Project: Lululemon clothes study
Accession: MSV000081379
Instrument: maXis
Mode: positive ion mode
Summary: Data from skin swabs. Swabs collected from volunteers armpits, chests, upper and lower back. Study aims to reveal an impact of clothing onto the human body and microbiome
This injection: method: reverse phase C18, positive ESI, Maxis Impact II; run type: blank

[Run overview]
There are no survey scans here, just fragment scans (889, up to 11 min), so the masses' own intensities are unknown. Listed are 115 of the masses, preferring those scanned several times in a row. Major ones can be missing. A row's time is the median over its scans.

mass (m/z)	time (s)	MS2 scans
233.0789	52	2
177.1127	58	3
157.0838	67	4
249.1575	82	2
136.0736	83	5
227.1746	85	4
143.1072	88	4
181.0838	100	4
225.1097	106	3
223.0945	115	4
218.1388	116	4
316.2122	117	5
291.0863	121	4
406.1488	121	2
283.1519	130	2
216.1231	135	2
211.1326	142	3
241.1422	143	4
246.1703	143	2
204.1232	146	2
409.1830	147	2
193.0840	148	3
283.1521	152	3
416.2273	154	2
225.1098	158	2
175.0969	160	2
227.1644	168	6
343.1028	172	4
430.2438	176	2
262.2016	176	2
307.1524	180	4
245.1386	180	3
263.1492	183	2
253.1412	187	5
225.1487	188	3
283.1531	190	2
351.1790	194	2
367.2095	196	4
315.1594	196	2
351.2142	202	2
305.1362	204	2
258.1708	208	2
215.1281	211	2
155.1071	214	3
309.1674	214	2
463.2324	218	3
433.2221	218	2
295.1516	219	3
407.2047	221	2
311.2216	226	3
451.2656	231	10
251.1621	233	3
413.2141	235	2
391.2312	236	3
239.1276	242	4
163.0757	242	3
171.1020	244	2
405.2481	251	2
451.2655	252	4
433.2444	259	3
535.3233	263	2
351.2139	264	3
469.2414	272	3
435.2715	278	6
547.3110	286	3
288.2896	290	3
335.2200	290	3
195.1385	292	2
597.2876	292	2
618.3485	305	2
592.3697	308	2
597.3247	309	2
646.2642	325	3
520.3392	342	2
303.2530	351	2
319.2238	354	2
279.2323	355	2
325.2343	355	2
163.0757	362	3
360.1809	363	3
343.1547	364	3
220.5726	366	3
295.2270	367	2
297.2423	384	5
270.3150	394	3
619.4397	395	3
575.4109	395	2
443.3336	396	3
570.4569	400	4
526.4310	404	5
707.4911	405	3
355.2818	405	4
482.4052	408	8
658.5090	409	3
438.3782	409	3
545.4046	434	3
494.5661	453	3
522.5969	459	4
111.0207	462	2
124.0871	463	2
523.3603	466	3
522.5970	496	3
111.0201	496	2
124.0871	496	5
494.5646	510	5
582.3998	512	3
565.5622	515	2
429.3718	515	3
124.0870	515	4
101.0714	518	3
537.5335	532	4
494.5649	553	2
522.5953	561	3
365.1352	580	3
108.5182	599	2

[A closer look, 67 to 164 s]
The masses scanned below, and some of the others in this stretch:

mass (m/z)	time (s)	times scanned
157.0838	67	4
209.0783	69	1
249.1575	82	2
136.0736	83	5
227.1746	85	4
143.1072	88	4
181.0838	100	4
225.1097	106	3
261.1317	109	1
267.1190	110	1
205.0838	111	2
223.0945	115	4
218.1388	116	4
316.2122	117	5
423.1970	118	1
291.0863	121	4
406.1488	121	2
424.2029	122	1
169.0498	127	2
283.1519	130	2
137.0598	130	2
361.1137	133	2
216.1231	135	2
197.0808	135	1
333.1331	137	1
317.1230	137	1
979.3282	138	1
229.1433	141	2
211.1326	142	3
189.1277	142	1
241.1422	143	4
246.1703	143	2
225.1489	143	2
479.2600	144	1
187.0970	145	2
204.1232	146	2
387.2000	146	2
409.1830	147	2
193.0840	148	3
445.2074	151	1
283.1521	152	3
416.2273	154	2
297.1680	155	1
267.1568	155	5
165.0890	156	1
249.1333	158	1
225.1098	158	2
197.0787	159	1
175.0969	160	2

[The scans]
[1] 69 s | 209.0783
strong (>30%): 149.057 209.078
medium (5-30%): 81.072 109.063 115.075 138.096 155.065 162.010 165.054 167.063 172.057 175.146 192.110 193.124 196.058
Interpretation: Ion formula probably C9H14NaO4+.

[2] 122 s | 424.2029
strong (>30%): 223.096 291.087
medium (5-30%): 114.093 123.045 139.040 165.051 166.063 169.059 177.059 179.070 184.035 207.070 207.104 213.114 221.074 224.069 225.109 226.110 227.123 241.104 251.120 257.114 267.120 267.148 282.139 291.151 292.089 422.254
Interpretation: Ion formula probably C20H32NaO8+. What was isolated is the M+1 isotope of that ion. (p = 0.54)

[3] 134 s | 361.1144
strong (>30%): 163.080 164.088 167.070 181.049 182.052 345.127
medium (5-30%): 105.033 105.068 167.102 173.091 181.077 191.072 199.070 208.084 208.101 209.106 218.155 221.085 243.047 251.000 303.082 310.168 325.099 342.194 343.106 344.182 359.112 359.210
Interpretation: Ion formula probably C15H21O10+. A better scan would help confirm this. Much of the strong signal is not assigned to this ion.

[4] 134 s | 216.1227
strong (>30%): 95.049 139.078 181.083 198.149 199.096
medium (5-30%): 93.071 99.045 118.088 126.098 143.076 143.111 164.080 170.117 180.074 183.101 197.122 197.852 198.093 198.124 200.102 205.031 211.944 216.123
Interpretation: Ion formula probably C10H18NO4+.

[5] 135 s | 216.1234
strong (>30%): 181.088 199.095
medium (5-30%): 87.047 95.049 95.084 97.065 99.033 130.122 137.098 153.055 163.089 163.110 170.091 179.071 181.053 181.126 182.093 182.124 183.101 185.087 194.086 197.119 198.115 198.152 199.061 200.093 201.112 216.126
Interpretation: Ion formula probably C10H18NO4+.

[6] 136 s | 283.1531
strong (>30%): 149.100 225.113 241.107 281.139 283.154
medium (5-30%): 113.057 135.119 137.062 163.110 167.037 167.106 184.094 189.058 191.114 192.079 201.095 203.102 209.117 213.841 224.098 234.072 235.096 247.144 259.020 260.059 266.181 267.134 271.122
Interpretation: Ion formula probably C15H23O5+. A better scan would help confirm this. Much of the strong signal is not assigned to this ion.

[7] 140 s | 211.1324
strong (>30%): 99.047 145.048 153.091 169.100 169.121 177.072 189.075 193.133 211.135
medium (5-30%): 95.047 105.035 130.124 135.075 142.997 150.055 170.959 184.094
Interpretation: Composition C12H19O3+; not identified further. A better scan would help confirm this.

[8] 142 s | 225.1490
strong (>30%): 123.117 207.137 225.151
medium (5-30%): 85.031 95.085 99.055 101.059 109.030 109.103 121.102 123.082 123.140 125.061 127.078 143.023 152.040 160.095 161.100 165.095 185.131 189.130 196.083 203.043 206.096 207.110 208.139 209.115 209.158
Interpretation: Composition C13H21O3+; not identified further.

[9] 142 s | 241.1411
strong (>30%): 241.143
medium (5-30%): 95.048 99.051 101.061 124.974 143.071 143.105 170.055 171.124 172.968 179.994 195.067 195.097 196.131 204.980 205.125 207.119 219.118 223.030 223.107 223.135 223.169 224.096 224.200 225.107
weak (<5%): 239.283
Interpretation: Ion formula probably C13H21O4+. A better scan would help confirm this.

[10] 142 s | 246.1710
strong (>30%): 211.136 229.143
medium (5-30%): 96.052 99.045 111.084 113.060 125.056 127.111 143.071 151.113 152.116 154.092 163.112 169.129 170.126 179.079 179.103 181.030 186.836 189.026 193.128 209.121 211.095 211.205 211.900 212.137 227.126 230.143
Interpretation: Ion formula probably C12H24NO4+. Much of the strong signal is not assigned to this ion.

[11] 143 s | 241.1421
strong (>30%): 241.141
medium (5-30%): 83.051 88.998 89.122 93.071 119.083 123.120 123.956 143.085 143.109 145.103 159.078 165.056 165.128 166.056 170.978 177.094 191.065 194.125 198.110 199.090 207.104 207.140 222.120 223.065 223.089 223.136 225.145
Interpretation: Ion formula probably C13H21O4+. A better scan would help confirm this. Much of the strong signal is not assigned to this ion.

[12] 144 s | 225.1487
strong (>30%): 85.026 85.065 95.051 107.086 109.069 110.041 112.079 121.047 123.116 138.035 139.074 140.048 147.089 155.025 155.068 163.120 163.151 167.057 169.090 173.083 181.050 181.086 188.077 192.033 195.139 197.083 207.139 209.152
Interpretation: Ion formula probably C13H21O3+.

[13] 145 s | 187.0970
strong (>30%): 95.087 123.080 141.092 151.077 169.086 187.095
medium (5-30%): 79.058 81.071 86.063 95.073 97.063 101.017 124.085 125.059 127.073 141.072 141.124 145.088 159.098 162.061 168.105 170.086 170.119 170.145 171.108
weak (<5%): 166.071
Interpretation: Ion C9H15O4+, likely [M+H]+ of C9H14O4; structure open. A better scan would help confirm this. (p = 0.91).
Assigned peaks: 187.095 C9H15O4+ (precursor); 169.086 C9H13O3+ (H2O lost); 151.077 C9H11O2+ (2 H2O lost); 141.092 C8H13O2+ (CH2O2 lost); 125.059 C7H9O2+ (C2H6O2 lost); 123.080 C8H11O+ (CH2O2 + H2O lost); 97.063 C6H9O+ (C3H6O3 lost); 95.087 C7H11+ (C2H4O4 lost); 81.071 C6H9+

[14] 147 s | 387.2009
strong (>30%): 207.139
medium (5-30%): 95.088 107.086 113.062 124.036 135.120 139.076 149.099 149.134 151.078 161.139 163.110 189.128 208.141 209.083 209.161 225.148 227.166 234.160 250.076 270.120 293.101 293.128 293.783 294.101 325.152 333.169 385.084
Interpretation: Ion C19H31O8+, likely [M+H]+ of C19H30O8; structure open. (p = 0.83).
Assigned peaks: 333.169 C19H25O5+ (3 H2O lost); 227.166 C13H23O3+; 225.148 C13H21O3+; 209.083 C11H13O4+; 207.139 C13H19O2+; 189.128 C13H17O+; 163.110 C11H15O+; 149.134 C11H17+; 139.076 C8H11O2+; 113.062 C6H9O2+; 107.086 C8H11+
Candidates for C19H30O8 [M+H]+, with the chance of each: Macarangioside D, CC(C=CC1C(CO)=CC(=O)CC1(C)C)OC1OC(CO)C(O)C(O)C1O 0.05; CC(=O)C=CC12OC1(C)CC(OC1OC(CO)C(O)C(O)C1O)CC2(C)C 0.04; Apocynoside I, CC(O)C=CC1C(COC2OC(CO)C(O)C(O)C2O)=CC(=O)CC1(C)C 0.04; something else 0.87

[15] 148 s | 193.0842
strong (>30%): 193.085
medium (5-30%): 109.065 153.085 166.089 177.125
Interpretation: Ion formula probably C9H14NaO3+. A better scan would help confirm this.

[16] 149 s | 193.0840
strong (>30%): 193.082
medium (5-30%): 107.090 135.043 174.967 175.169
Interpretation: Ion formula probably C9H14NaO3+. Another ion of the same compound would help confirm this.

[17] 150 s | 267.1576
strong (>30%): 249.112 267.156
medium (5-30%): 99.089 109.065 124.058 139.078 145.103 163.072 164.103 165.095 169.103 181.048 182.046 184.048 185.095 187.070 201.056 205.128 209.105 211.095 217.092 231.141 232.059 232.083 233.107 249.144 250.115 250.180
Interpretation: Ion formula probably C15H23O4+. A better scan would help confirm this. Much of the strong signal is not assigned to this ion.

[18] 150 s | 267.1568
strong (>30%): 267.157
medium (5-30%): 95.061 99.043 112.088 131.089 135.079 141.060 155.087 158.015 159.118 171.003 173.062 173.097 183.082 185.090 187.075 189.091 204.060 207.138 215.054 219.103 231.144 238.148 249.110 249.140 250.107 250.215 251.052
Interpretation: Ion formula probably C15H23O4+. A better scan would help confirm this.

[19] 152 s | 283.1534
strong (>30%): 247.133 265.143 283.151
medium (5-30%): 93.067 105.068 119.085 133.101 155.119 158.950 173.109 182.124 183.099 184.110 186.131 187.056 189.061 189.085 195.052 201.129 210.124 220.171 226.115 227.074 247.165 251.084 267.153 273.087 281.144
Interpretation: Ion C15H23O5+, likely [M+H]+ of C15H22O5; structure open.

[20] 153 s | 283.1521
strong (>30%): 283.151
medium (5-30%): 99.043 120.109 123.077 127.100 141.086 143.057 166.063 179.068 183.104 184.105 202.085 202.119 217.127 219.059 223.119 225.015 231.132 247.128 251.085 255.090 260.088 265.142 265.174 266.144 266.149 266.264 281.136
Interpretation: Ion formula probably C15H23O5+. A better scan would help confirm this.

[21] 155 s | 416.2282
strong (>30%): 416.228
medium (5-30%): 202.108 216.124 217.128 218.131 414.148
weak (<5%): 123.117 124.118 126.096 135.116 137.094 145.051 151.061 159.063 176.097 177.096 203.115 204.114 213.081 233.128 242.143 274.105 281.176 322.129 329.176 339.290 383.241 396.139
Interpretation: Ion C20H34NO8+, likely [M+H]+ of C20H33NO8; structure open. A better scan would help confirm this. (p = 0.92).
Assigned peaks: 416.228 C20H34NO8+ (precursor); 281.176 C16H25O4+; 216.124 C10H18NO4+; 202.108 C9H16NO4+; 151.061 C5H11O5+; 145.051 C6H9O4+; 135.116 C10H15+; 123.117 C9H15+
Candidates for C20H33NO8 [M+H]+, with the chance of each: COC(=O)CCC(=O)OCCN1C(C)(C)CC(OC(=O)CCC(=O)O)CC1(C)C (in silico) 0.16; something else 0.84

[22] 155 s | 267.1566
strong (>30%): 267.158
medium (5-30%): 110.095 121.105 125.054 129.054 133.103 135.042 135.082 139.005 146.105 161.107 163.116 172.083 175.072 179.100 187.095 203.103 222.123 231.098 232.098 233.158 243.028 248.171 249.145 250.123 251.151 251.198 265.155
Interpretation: Ion formula probably C15H23O4+. A better scan would help confirm this. Much of the strong signal is not assigned to this ion.

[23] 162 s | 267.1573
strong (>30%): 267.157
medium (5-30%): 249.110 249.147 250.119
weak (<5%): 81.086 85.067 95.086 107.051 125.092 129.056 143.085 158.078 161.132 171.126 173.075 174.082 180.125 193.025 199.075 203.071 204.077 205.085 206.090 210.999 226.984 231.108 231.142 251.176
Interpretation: Ion formula probably C15H23O4+. A better scan would help confirm this.

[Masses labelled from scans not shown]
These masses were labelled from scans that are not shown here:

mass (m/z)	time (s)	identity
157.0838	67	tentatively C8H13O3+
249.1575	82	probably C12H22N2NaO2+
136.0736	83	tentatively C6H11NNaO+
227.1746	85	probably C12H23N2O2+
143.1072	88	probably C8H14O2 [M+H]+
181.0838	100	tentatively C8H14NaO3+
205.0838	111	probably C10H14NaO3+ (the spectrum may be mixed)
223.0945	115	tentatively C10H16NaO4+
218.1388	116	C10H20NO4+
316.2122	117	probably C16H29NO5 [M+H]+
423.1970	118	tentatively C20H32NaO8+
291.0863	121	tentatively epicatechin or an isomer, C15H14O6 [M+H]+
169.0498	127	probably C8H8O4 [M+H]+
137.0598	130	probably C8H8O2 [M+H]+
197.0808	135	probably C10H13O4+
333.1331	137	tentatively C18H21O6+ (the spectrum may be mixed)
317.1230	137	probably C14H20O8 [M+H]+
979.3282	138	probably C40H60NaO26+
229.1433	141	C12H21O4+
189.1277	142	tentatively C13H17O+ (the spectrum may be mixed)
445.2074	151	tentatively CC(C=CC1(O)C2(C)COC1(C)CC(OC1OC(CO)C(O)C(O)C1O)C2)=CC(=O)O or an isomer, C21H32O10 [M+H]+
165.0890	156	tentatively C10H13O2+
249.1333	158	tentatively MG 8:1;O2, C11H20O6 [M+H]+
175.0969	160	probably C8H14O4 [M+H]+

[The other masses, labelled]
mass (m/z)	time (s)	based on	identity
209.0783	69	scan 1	tentatively C9H14NaO4+
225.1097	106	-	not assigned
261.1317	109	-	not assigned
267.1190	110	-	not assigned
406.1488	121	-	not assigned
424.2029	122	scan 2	perhaps an isotope peak of C20H32NaO8+
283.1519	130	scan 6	tentatively C15H23O5+ (the spectrum may be mixed)
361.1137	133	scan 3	tentatively C15H21O10+ (the spectrum may be mixed)
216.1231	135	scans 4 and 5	tentatively C10H18NO4+
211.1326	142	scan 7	probably C12H19O3+
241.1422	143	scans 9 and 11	tentatively C13H21O4+
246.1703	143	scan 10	tentatively C12H24NO4+ (the spectrum may be mixed)
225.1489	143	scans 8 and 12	probably C13H21O3+
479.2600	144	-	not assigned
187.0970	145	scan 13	probably C9H14O4 [M+H]+
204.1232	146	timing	probably [M+NH4]+ of the molecule that gives 187.0970 (C9H14O4)
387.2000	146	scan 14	probably C19H30O8 [M+H]+
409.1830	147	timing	probably [M+Na]+ of the molecule that gives 387.2000 (C19H30O8)
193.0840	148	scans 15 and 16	tentatively C9H14NaO3+
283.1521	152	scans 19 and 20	probably C15H22O5 [M+H]+
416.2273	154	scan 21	probably C20H33NO8 [M+H]+
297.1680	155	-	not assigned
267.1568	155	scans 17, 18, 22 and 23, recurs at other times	tentatively C15H23O4+ (the spectrum may be mixed) (perhaps background, or a peak's tail)
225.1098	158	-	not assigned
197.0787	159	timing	probably [M+Na]+ of the molecule that gives 175.0969 (C8H14O4)

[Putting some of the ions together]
- At 145 s, 2 masses probably come from one molecule, C9H14O4: 187.0970 [M+H]+ and 204.1232 [M+NH4]+.
- At 146 s, 2 masses probably come from one molecule, C19H30O8: 387.2000 [M+H]+ and 409.1830 [M+Na]+.
- At 160 s, 2 masses probably come from one molecule, C8H14O4: 175.0969 [M+H]+ and 197.0787 [M+Na]+.